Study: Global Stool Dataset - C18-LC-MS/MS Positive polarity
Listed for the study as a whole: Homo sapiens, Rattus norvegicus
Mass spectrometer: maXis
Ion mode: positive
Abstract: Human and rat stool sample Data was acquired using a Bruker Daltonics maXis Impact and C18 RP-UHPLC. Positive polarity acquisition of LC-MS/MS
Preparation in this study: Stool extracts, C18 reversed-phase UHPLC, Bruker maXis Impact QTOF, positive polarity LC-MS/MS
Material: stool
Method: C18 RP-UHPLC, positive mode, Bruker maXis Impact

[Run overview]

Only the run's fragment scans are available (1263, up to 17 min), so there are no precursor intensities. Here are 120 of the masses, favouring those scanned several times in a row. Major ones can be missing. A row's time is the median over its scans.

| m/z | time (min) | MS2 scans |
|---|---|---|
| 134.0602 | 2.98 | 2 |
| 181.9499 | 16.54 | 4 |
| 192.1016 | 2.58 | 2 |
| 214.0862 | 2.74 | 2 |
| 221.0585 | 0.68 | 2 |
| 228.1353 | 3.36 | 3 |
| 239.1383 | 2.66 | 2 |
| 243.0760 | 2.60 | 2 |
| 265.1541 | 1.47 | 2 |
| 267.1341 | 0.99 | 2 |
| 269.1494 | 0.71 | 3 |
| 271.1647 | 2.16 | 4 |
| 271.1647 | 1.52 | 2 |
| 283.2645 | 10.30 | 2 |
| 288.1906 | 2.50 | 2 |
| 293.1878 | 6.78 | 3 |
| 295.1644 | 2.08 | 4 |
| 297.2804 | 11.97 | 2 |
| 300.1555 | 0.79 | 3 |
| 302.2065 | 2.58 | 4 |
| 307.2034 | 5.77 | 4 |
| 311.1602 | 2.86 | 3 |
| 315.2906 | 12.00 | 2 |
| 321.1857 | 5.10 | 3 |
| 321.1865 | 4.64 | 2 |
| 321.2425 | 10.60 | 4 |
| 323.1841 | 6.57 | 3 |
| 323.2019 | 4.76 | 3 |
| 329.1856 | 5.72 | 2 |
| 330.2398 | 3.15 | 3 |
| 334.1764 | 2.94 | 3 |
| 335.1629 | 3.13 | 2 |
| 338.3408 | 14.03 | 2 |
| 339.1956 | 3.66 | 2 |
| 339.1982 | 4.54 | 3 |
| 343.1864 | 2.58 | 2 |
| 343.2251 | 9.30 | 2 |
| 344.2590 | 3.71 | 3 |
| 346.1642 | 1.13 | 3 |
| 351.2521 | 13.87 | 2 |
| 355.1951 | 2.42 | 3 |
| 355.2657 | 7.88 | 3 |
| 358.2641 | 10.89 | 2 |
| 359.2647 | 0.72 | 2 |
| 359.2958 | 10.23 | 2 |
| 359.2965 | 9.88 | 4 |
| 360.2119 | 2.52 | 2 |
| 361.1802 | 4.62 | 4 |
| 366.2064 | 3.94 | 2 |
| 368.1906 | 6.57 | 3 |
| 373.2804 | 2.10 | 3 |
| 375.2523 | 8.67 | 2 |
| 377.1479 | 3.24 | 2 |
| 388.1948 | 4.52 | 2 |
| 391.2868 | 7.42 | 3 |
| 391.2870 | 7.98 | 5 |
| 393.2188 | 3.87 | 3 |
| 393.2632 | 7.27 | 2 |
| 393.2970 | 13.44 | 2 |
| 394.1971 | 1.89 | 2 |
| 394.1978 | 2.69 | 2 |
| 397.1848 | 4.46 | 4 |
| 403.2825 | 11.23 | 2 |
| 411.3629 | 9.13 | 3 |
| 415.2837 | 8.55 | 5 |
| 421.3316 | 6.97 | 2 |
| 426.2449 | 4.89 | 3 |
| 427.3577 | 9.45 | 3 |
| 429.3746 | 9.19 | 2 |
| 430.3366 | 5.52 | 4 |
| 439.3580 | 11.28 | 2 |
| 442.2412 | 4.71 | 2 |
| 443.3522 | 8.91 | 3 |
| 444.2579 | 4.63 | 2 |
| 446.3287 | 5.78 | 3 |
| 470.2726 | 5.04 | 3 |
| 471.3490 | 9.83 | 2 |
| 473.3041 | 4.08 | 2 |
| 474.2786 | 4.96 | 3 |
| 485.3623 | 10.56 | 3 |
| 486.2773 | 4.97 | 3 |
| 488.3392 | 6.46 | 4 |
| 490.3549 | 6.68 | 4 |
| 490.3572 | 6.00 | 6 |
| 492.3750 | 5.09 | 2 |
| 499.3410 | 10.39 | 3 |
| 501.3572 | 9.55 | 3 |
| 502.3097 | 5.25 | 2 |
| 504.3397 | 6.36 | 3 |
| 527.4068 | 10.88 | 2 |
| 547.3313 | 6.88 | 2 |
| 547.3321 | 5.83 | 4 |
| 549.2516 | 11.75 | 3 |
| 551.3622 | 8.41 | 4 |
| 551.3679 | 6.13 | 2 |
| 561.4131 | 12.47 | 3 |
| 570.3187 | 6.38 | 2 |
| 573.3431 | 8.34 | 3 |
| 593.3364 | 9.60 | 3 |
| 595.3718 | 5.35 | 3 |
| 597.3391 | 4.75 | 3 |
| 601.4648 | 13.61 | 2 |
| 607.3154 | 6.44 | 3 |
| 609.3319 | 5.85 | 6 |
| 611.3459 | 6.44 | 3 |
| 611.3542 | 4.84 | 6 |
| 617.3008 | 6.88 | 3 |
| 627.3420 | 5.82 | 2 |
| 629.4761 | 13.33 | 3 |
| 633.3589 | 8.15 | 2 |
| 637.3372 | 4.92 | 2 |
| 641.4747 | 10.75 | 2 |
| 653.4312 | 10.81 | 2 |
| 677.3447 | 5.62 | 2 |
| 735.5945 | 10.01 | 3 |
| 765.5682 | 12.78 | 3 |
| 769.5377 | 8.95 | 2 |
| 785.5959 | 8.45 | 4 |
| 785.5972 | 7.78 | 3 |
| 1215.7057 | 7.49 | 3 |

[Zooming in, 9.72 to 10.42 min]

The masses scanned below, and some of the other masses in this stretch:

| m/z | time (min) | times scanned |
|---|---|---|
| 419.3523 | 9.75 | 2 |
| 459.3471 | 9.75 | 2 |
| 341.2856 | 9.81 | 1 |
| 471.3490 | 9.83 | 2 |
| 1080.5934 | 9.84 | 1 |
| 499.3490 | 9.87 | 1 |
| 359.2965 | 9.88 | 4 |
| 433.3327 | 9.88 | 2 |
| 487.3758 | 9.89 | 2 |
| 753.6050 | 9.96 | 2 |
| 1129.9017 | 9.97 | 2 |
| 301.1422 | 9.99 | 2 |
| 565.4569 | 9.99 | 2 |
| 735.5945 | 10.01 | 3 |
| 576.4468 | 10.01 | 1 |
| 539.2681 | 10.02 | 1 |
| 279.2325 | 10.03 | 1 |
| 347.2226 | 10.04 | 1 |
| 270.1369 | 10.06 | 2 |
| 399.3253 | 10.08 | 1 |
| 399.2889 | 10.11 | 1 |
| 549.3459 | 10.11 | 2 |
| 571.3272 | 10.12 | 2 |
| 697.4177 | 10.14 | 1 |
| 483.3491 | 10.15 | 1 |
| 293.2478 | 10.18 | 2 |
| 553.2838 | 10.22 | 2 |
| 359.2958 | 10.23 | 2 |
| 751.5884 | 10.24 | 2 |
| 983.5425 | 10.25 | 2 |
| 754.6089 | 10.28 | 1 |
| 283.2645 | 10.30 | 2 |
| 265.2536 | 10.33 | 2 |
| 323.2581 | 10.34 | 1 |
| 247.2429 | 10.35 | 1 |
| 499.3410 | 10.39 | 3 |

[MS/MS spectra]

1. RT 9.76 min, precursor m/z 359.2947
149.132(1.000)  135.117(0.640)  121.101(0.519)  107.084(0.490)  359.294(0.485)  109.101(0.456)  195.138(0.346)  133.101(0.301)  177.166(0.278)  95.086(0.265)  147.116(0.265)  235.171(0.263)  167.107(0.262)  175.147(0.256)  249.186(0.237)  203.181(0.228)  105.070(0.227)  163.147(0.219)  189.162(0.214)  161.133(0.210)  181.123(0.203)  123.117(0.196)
[M+H-H2O]+ of C24H40O3; a weak lead is Lithocholic acid, CC(CCC(=O)O)C1CCC2C3CCC4CC(O)CCC4(C)C3CCC12C or something close to it. Estimated probability 0.53. Class: Steroids and steroid derivatives.
Possible structures for C24H40O3 [M+H-H2O]+ (probability):
  Lithocholic acid, CC(CCC(=O)O)C1CCC2C3CCC4CC(O)CCC4(C)C3CCC12C (0.41)
  CC(CCC(=O)O)C1CCC2C3CCC4CCCC(O)C4(C)C3CCC12C (0.04)
  CC(CCC1CCC2C3CCC4CC(O)CCC4(C)C3CCC12C)C(=O)O (0.03)
  something else (0.52)
Annotated peaks:
  359.294 C24H39O2+ precursor
  249.186 C16H25O2+ loss of C8H14
  235.171 C15H23O2+ loss of C9H16
  203.181 C15H23+ loss of C9H16O2
  195.138 C12H19O2+ loss of C12H20
  181.123 C11H17O2+ loss of C13H22
  167.107 C10H15O2+ loss of C14H24
  161.133 C12H17+ loss of C12H22O2
  149.132 C11H17+
  147.116 C11H15+
  135.117 C10H15+
  133.101 C10H13+
  123.117 C9H15+
  121.101 C9H13+
  109.101 C8H13+
  105.070 C8H9+
  95.086 C7H11+

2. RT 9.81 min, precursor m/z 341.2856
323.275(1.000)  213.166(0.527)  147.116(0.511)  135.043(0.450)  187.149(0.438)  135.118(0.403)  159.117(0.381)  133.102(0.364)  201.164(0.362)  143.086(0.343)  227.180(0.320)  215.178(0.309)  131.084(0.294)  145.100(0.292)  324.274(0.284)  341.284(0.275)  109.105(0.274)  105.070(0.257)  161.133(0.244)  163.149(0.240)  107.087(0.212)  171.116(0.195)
Appears at about the same time as scan 1, and together they fit one molecule, C24H40O3, as [M+H-H2O]+ there and [M+H-2H2O]+ here. The ion is then C24H37O+.
Annotated peaks:
  341.284 C24H37O+ precursor
  323.275 C24H35+ loss of H2O
  227.180 C17H23+ loss of C7H14O
  213.166 C16H21+ loss of C8H16O
  201.164 C15H21+ loss of C9H16O
  187.149 C14H19+ loss of C10H18O
  171.116 C13H15+ loss of C11H22O
  163.149 C12H19+ loss of C12H18O
  161.133 C12H17+ loss of C12H20O
  159.117 C12H15+ loss of C12H22O
  147.116 C11H15+ loss of C13H22O
  143.086 C11H11+ loss of C13H26O
  135.118 C10H15+
  133.102 C10H13+
  107.087 C8H11+
  105.070 C8H9+

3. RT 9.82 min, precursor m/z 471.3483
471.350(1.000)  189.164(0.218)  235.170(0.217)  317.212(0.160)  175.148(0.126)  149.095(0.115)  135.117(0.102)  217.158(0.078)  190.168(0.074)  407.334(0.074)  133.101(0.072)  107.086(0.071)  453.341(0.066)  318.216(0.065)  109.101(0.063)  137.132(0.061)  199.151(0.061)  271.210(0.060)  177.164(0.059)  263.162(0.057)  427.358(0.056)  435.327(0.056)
C30H46O4, [M+H]+: enoxolone or an isomer (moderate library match). CC1(C(=O)O)CCC2(C)CCC3(C)C(=CC(=O)C4C5(C)CCC(O)C(C)(C)C5CCC43C)C2C1 The spectrum does not separate it from CC1(C(=O)O)CCC2(C)CCC3(C)C(=C2C1)CC(=O)C1C2(C)CCC(O)C(C)(C)C2CCC13C.
Annotated peaks:
  471.350 C30H47O4+ precursor
  435.327 C30H43O2+ loss of 2 H2O
  407.334 C29H43O+ loss of CH2O2 + H2O
  317.212 C20H29O3+ loss of C10H18O
  235.170 C15H23O2+
  189.164 C14H21+
  177.164 C13H21+
  175.148 C13H19+
  135.117 C10H15+
  133.101 C10H13+
  109.101 C8H13+
  107.086 C8H11+

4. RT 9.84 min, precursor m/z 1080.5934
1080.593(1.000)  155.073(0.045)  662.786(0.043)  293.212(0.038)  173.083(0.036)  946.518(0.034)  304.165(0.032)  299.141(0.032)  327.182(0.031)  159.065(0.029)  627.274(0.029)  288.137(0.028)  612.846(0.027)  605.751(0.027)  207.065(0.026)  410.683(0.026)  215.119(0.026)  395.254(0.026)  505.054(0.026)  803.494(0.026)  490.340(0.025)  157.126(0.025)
Tentative composition C56H83N9NaO9S+. This ion alone may not settle the call. Estimated probability 0.73.

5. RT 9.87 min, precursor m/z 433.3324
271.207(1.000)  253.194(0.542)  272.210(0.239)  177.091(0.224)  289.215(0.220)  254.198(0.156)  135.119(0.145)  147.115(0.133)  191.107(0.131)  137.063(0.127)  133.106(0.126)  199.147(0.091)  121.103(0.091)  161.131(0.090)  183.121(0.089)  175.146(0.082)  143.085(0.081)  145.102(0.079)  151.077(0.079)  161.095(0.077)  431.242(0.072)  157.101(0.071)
The ion is C27H45O4+. A better scan would help confirm this.

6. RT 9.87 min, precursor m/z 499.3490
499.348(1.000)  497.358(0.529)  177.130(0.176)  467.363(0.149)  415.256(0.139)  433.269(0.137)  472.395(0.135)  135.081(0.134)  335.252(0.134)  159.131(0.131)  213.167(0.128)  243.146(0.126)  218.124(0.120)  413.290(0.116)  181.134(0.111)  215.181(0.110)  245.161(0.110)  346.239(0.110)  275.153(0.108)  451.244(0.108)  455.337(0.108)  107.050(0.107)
Small ions: 107.050 C7H7O+. Formula: undetermined. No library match.

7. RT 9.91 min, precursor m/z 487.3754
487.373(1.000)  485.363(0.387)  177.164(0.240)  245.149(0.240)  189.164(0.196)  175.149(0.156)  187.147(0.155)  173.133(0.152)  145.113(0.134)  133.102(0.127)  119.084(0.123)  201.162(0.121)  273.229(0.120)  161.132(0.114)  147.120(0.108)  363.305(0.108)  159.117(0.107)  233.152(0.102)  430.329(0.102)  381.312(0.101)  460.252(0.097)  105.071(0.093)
Small ions: 173.133 C13H17+, 159.117 C12H15+, 133.102 C10H13+, 105.071 C8H9+. Formula: undetermined. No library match.

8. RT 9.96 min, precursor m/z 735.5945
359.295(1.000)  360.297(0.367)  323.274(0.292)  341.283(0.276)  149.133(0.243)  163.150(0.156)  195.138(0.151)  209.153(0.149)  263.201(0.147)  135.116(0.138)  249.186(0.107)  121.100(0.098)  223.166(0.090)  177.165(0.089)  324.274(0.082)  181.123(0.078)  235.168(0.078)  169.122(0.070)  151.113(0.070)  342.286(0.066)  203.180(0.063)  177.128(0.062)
[M+H]+ of C48H78O5; a weak lead is CC(CCC(=O)OC1CCC2(C)C(CCC3C2CCC2(C)C(C(C)CCC(=O)O)CCC32)C1)C1CCC2C3CCC4CC(O)CCC4(C)C3CCC12C or something close to it. Estimated probability 0.51.
Possible structures for C48H78O5 [M+H]+ (probability):
  CC(CCC(=O)OC1CCC2(C)C(CCC3C2CCC2(C)C(C(C)CCC(=O)O)CCC32)C1)C1CCC2C3CCC4CC(O)CCC4(C)C3CCC12C (0.25)
  CC(CCC(=O)OC(=O)CCC(C)C1CCC2C3CCC4CC(O)CCC4(C)C3CCC12C)C1CCC2C3CCC4CC(O)CCC4(C)C3CCC12C (0.04)
  something else (0.71)
Annotated peaks:
  359.295 C24H39O2+
  341.283 C24H37O+
  323.274 C24H35+
  263.201 C17H27O2+
  249.186 C16H25O2+
  209.153 C13H21O2+
  203.180 C15H23+
  195.138 C12H19O2+
  181.123 C11H17O2+
  177.165 C13H21+
  177.128 C12H17O+
  169.122 C10H17O2+
  163.150 C12H19+
  151.113 C10H15O+
  149.133 C11H17+
  121.100 C9H13+

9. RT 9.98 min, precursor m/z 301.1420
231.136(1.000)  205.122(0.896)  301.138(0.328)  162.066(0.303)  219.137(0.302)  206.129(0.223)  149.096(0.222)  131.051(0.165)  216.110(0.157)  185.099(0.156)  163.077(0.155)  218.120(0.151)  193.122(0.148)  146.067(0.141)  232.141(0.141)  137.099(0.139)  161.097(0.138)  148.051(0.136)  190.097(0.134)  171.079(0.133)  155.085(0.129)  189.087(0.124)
Tentative composition C16H22NaO4+. A better scan would help confirm this. Estimated probability 0.78.
Annotated peaks:
  231.136 C13H20NaO2+ loss of C3H2O2
  205.122 C13H17O2+ loss of C3H5NaO2
  193.122 C12H17O2+ loss of C4H5NaO2
  171.079 C10H12NaO+ loss of C6H10O3
  161.097 C11H13O+ loss of C5H9NaO3
  155.085 C12H11+
  149.096 C10H13O+ loss of C6H9NaO3
  148.051 C9H8O2+•

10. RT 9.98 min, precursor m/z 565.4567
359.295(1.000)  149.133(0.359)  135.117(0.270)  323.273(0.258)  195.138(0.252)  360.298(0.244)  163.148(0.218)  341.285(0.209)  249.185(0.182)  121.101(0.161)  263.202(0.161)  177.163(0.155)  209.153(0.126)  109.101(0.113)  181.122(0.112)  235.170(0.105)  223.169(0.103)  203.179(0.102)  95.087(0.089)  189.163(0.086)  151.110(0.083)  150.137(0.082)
Small ions: 149.133 C11H17+, 135.117 C10H15+, 121.101 C9H13+, 109.101 C8H13+, 95.087 C7H11+. Formula: undetermined. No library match.

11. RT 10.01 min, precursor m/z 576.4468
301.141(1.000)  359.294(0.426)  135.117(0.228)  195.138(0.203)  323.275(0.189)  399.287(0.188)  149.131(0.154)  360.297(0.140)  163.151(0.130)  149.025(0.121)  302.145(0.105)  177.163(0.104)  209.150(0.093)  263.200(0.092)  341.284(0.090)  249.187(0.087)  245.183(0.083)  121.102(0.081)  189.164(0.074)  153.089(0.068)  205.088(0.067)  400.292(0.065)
Small ions: 135.117 C10H15+, 121.102 C9H13+. Formula: undetermined. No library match.

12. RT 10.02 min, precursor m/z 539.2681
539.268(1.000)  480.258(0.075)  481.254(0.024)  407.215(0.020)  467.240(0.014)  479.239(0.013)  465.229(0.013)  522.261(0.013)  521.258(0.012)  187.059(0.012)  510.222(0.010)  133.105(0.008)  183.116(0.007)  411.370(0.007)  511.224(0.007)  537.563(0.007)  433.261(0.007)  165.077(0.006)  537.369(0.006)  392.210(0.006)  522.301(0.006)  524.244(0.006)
Tentative composition C32H35N4O4+.

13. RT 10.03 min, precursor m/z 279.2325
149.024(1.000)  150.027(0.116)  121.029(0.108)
Tentative composition C18H31O2+. Possibly formed in the source. Much of the strong signal is not assigned to this ion.

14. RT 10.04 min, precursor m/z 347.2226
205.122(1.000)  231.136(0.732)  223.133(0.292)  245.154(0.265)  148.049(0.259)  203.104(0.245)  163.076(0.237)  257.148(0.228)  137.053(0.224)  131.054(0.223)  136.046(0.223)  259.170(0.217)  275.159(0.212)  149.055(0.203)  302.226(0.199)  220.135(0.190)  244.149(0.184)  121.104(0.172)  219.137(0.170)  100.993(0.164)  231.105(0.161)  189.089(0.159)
[M+H]+ of C21H30O4; a weak lead is COc1c(C(C)C)cc2c(c1O)C1(C(=O)O)CCCC(C)(C)C1CC2 or something close to it. Much of the strong signal is not assigned to this ion.

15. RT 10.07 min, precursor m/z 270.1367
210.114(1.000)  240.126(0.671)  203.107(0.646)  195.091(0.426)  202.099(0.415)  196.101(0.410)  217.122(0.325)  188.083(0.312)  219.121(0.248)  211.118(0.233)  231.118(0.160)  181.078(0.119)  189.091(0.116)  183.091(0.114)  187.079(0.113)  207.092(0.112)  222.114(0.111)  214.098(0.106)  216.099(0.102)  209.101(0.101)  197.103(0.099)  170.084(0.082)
Losses from the precursor: CH2O to 240.126, C2H4O2 to 210.114. Formula: undetermined. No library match.

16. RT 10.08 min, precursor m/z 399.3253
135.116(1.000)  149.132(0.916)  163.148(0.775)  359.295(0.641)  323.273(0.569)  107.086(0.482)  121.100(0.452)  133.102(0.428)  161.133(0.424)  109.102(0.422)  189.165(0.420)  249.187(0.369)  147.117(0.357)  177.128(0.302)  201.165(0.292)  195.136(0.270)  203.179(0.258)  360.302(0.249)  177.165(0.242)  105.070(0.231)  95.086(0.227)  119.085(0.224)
The ion is C27H43O2+. Estimated probability 1.00. Class: Steroids and steroid derivatives.
Annotated peaks:
  360.302 C24H40O2+•
  359.295 C24H39O2+ loss of C3H4
  323.273 C24H35+ loss of C3H8O2
  249.187 C16H25O2+ loss of C11H18
  203.179 C15H23+ loss of C12H20O2
  201.165 C15H21+ loss of C12H22O2
  189.165 C14H21+
  177.165 C13H21+
  177.128 C12H17O+
  163.148 C12H19+
  161.133 C12H17+
  149.132 C11H17+
  147.117 C11H15+
  135.116 C10H15+
  133.102 C10H13+
  119.085 C9H11+
  109.102 C8H13+
  107.086 C8H11+
  105.070 C8H9+
  95.086 C7H11+

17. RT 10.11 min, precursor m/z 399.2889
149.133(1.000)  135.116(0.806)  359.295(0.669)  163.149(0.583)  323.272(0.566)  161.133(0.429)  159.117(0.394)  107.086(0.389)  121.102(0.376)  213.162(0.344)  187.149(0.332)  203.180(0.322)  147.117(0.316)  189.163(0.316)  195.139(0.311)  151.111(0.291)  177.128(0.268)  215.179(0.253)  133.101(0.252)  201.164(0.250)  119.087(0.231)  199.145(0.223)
[M+Na]+ of Lithocholic acid (C24H40O3); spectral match. CC(CCC(=O)O)C1CCC2C3CCC4CC(O)CCC4(C)C3CCC12C. Class: Lipids and lipid-like molecules / Steroids and steroid derivatives.
Annotated peaks:
  203.180 C15H23+ loss of C9H17NaO3
  201.164 C15H21+ loss of C9H19NaO3
  195.139 C12H19O2+
  187.149 C14H19+
  177.128 C12H17O+
  163.149 C12H19+
  161.133 C12H17+
  159.117 C12H15+
  151.111 C10H15O+
  149.133 C11H17+
  147.117 C11H15+
  133.101 C10H13+
  121.102 C9H13+
  107.086 C8H11+

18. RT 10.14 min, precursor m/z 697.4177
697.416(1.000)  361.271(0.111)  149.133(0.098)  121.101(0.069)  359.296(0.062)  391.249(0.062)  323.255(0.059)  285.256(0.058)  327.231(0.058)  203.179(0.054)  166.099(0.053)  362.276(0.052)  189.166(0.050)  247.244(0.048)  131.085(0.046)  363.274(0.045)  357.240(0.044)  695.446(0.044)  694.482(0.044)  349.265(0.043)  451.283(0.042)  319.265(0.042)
Likely formula C35H62O12 ([M+Na]+, ion C35H62NaO12+). This ion alone may not settle the call. Estimated probability 0.81.
Annotated peaks:
  697.416 C35H62NaO12+ precursor
  363.274 C19H39O6+
  361.271 C21H38NaO3+
  359.296 C24H39O2+
  357.240 C21H34NaO3+
  323.255 C18H36NaO3+
  319.265 C21H35O2+
  247.244 C18H31+
  166.099 C10H14O2+•
  149.133 C11H17+
  121.101 C9H13+

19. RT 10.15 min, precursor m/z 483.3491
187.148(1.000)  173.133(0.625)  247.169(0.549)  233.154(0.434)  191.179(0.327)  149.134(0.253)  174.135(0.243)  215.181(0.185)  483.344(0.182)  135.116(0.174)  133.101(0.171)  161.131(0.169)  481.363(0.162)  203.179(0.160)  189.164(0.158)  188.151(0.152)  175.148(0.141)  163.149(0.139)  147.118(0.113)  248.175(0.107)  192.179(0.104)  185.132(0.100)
The ion is C31H47O4+. Estimated probability 1.00. Class: Prenol lipids.
Annotated peaks:
  483.344 C31H47O4+ precursor
  247.169 C16H23O2+
  233.154 C15H21O2+
  215.181 C16H23+
  203.179 C15H23+
  191.179 C14H23+
  189.164 C14H21+
  187.148 C14H19+
  175.148 C13H19+
  173.133 C13H17+
  163.149 C12H19+
  149.134 C11H17+
  147.118 C11H15+
  135.116 C10H15+
  133.101 C10H13+

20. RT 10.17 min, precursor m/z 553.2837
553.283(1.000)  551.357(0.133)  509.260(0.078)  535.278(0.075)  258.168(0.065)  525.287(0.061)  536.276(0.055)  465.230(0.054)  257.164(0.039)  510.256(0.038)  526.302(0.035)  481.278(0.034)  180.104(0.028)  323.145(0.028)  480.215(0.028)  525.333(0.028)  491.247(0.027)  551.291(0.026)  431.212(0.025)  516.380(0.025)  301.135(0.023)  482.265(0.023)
Losses from the precursor: CO to 525.287. Formula: undetermined. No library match.

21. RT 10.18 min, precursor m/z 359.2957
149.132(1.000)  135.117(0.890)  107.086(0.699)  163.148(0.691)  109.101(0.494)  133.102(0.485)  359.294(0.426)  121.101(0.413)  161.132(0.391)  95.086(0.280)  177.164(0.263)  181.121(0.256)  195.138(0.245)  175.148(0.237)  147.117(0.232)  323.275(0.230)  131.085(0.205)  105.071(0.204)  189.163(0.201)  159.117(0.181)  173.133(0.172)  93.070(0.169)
The ion is C24H39O2+. Estimated probability 1.00. Class: Steroids and steroid derivatives.
Annotated peaks:
  359.294 C24H39O2+ precursor
  323.275 C24H35+ loss of 2 H2O
  195.138 C12H19O2+ loss of C12H20
  189.163 C14H21+ loss of C10H18O2
  177.164 C13H21+ loss of C11H18O2
  175.148 C13H19+ loss of C11H20O2
  173.133 C13H17+ loss of C11H22O2
  163.148 C12H19+ loss of C12H20O2
  159.117 C12H15+
  149.132 C11H17+
  147.117 C11H15+
  135.117 C10H15+
  133.102 C10H13+
  131.085 C10H11+
  121.101 C9H13+
  109.101 C8H13+
  107.086 C8H11+
  105.071 C8H9+
  95.086 C7H11+
  93.070 C7H9+

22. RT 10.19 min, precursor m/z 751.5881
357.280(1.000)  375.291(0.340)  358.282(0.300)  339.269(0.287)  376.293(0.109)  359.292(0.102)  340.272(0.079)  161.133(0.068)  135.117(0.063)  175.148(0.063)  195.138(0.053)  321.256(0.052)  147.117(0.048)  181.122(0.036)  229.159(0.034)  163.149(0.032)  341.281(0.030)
Likely formula C48H78O6 ([M+H]+, ion C48H79O6+). Estimated probability 0.82. Class: Steroids and steroid derivatives.
Possible structures for C48H78O6 [M+H]+ (probability):
  CC(CCC(=O)O)C1CCC2C3CCC4CC(OC(=O)CCC(C)C5CCC6C7CC(O)C8CC(O)CCC8(C)C7CCC56C)CCC4(C)C3CCC12C (0.12)
  CC(CCC(=O)OC1CCC2(C)C(CCC3C2CC(O)C2(C)C(C(C)CCC(=O)O)CCC32)C1)C1CCC2C3CCC4CC(O)CCC4(C)C3CCC12C (0.09)
  CC(CCC(=O)O)C1CCC2C3CCC4CC(OC(=O)CCC(C)C5CCC6C7CCC8CC(O)CCC8(C)C7CC(O)C56C)CCC4(C)C3CCC12C (0.08)
  CC(CCC(=O)OC1CCC2(C)C(C1)CC(O)C1C2CCC2(C)C(C(C)CCC(=O)O)CCC12)C1CCC2C3CCC4CC(O)CCC4(C)C3CCC12C (in silico) (0.06)
  CC(CCC(=O)O)C1CCC2C3CCC4CC(OC(=O)CCC(C)C5CCC6C7C(O)CC8CC(O)CCC8(C)C7CCC56C)CCC4(C)C3CCC12C (0.05)
  something else (0.60)
Annotated peaks:
  375.291 C24H39O3+
  357.280 C24H37O2+
  339.269 C24H35O+
  321.256 C24H33+
  195.138 C12H19O2+
  175.148 C13H19+
  161.133 C12H17+
  147.117 C11H15+
  135.117 C10H15+

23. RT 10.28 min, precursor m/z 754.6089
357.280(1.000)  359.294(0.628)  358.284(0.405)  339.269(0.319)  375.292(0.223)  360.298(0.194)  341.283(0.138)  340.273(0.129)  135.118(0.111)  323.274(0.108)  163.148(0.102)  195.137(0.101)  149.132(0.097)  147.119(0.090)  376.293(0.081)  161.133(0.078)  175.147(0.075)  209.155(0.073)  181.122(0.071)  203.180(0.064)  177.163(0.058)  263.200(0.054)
Small ions: 163.148 C12H19+, 161.133 C12H17+, 149.132 C11H17+, 135.118 C10H15+. Formula: undetermined. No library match.

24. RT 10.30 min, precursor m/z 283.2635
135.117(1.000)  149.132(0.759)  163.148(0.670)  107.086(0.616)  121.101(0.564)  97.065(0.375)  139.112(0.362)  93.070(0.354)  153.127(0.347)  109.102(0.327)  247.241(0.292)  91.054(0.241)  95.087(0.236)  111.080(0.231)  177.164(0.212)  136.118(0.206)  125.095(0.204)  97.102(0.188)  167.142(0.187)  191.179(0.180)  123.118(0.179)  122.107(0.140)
Likely formula C18H34O2 ([M+H]+, ion C18H35O2+). Estimated probability 0.91.
Annotated peaks:
  247.241 C18H31+ loss of 2 H2O
  153.127 C10H17O+ loss of C8H18O
  149.132 C11H17+
  139.112 C9H15O+ loss of C9H20O
  135.117 C10H15+
  125.095 C8H13O+ loss of C10H22O
  123.118 C9H15+ loss of C9H20O2
  121.101 C9H13+
  109.102 C8H13+ loss of C10H22O2
  107.086 C8H11+
  97.102 C7H13+ loss of C11H22O2
  97.065 C6H9O+ loss of C12H26O
  95.087 C7H11+ loss of C11H24O2
  93.070 C7H9+
  91.054 C7H7+

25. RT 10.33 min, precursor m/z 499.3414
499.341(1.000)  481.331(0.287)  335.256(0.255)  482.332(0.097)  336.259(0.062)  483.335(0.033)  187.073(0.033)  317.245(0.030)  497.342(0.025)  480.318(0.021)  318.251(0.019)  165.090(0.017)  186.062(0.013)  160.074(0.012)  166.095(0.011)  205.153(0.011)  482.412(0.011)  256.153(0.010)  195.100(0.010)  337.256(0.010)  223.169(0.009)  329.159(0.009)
Likely formula C29H48O5 ([M+Na]+, ion C29H48NaO5+). Estimated probability 0.97. Class: Prenol lipids.
Possible structures for C29H48O5 [M+Na]+ (probability):
  CC1=C(C)C(=O)C(CCC(C)(O)CCCC(C)CCCC(C)CCCC(C)C(=O)O)=C(C)C1=O (0.20)
  Cc1c(C)c2c(c(C)c1O)CCC(C)(CCCC(C)CCCC(C)(O)CCCC(C)C(=O)O)O2 (in silico) (0.14)
  something else (0.66)
Annotated peaks:
  499.341 C29H48NaO5+ precursor
  481.331 C29H46NaO4+ loss of H2O
  335.256 C19H36NaO3+ loss of C10H12O2
  317.245 C19H34NaO2+ loss of C10H14O3
  187.073 C10H12NaO2+

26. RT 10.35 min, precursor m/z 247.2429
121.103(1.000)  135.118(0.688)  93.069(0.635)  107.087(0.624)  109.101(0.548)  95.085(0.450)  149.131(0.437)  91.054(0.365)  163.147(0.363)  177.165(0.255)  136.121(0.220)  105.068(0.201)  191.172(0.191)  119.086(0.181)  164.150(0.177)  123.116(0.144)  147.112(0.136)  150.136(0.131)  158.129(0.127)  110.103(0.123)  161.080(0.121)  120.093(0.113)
Appears at about the same time as scan 24, and together they fit one molecule, C18H34O2, as [M+H]+ there and [M+H-2H2O]+ here. From this scan alone: Small ions: 119.086 C9H11+, 109.101 C8H13+, 95.085 C7H11+, 91.054 C7H7+. Often a marker: 91.054 (benzyl or tropylium); isomers are possible. Formula: undetermined. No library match.

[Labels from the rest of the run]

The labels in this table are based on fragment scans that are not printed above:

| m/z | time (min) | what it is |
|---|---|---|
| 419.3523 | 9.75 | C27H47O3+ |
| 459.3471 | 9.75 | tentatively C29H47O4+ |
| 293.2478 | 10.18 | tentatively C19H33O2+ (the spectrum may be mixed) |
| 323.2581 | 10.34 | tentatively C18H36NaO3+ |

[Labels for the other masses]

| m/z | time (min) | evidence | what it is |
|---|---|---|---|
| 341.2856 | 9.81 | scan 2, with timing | probably [M+H-2H2O]+ of the molecule that gives 359.2965 (tentatively Lithocholic acid or an isomer) |
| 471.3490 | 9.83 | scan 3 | tentatively enoxolone or an isomer, C30H46O4 [M+H]+ |
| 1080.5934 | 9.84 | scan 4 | tentatively C56H83N9NaO9S+ |
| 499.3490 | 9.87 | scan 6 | not assigned |
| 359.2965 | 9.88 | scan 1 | tentatively Lithocholic acid or an isomer, C24H40O3 [M+H-H2O]+ |
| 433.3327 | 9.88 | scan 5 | probably C27H45O4+ |
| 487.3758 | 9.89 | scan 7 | not assigned |
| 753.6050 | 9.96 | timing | probably [2M+H]+ of the molecule that gives 359.2965 (tentatively Lithocholic acid or an isomer) |
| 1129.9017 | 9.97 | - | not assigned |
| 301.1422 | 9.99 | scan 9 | tentatively C16H22NaO4+ |
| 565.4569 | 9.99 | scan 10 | not assigned |
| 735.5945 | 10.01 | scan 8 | tentatively CC(CCC(=O)OC1CCC2(C)C(CCC3C2CCC2(C)C(C(C)CCC(=O)O)CCC32)C1)C1CCC2C3CCC4CC(O)CCC4(C)C3CCC12C or an isomer, C48H78O5 [M+H]+ |
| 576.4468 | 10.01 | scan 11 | not assigned |
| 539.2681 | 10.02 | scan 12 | tentatively C32H35N4O4+ |
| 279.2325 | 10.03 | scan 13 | tentatively C18H31O2+ (the spectrum may be mixed) |
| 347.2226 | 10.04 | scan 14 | tentatively COc1c(C(C)C)cc2c(c1O)C1(C(=O)O)CCCC(C)(C)C1CC2 or an isomer, C21H30O4 [M+H]+ (the spectrum may be mixed) |
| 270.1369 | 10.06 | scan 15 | not assigned |
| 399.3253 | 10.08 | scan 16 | C27H43O2+ |
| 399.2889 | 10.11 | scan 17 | putatively Lithocholic acid, C24H40O3 [M+Na]+ |
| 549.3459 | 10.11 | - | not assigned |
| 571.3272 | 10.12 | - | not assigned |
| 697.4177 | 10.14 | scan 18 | probably C35H62O12 [M+Na]+ |
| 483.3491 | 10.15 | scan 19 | C31H47O4+ |
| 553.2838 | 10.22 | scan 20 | not assigned |
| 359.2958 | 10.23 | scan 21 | C24H39O2+ |
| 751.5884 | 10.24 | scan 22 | probably C48H78O6 [M+H]+ |
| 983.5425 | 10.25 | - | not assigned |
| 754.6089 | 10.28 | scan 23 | not assigned |
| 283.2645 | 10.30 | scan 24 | probably C18H34O2 [M+H]+ |
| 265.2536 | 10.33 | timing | probably [M+H-H2O]+ of the molecule that gives 283.2645 (C18H34O2) |
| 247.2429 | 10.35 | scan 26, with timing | probably [M+H-2H2O]+ of the molecule that gives 283.2645 (C18H34O2) |
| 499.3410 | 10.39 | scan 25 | probably C29H48O5 [M+Na]+ |

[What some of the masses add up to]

- At 9.88 min, 3 masses probably come from one molecule, tentatively Lithocholic acid or an isomer (C24H40O3): 359.2965 [M+H-H2O]+, 341.2856 [M+H-2H2O]+ and 753.6050 [2M+H]+.
- At 10.30 min, 3 masses probably come from one molecule, C18H34O2: 283.2645 [M+H]+, 265.2536 [M+H-H2O]+ and 247.2429 [M+H-2H2O]+.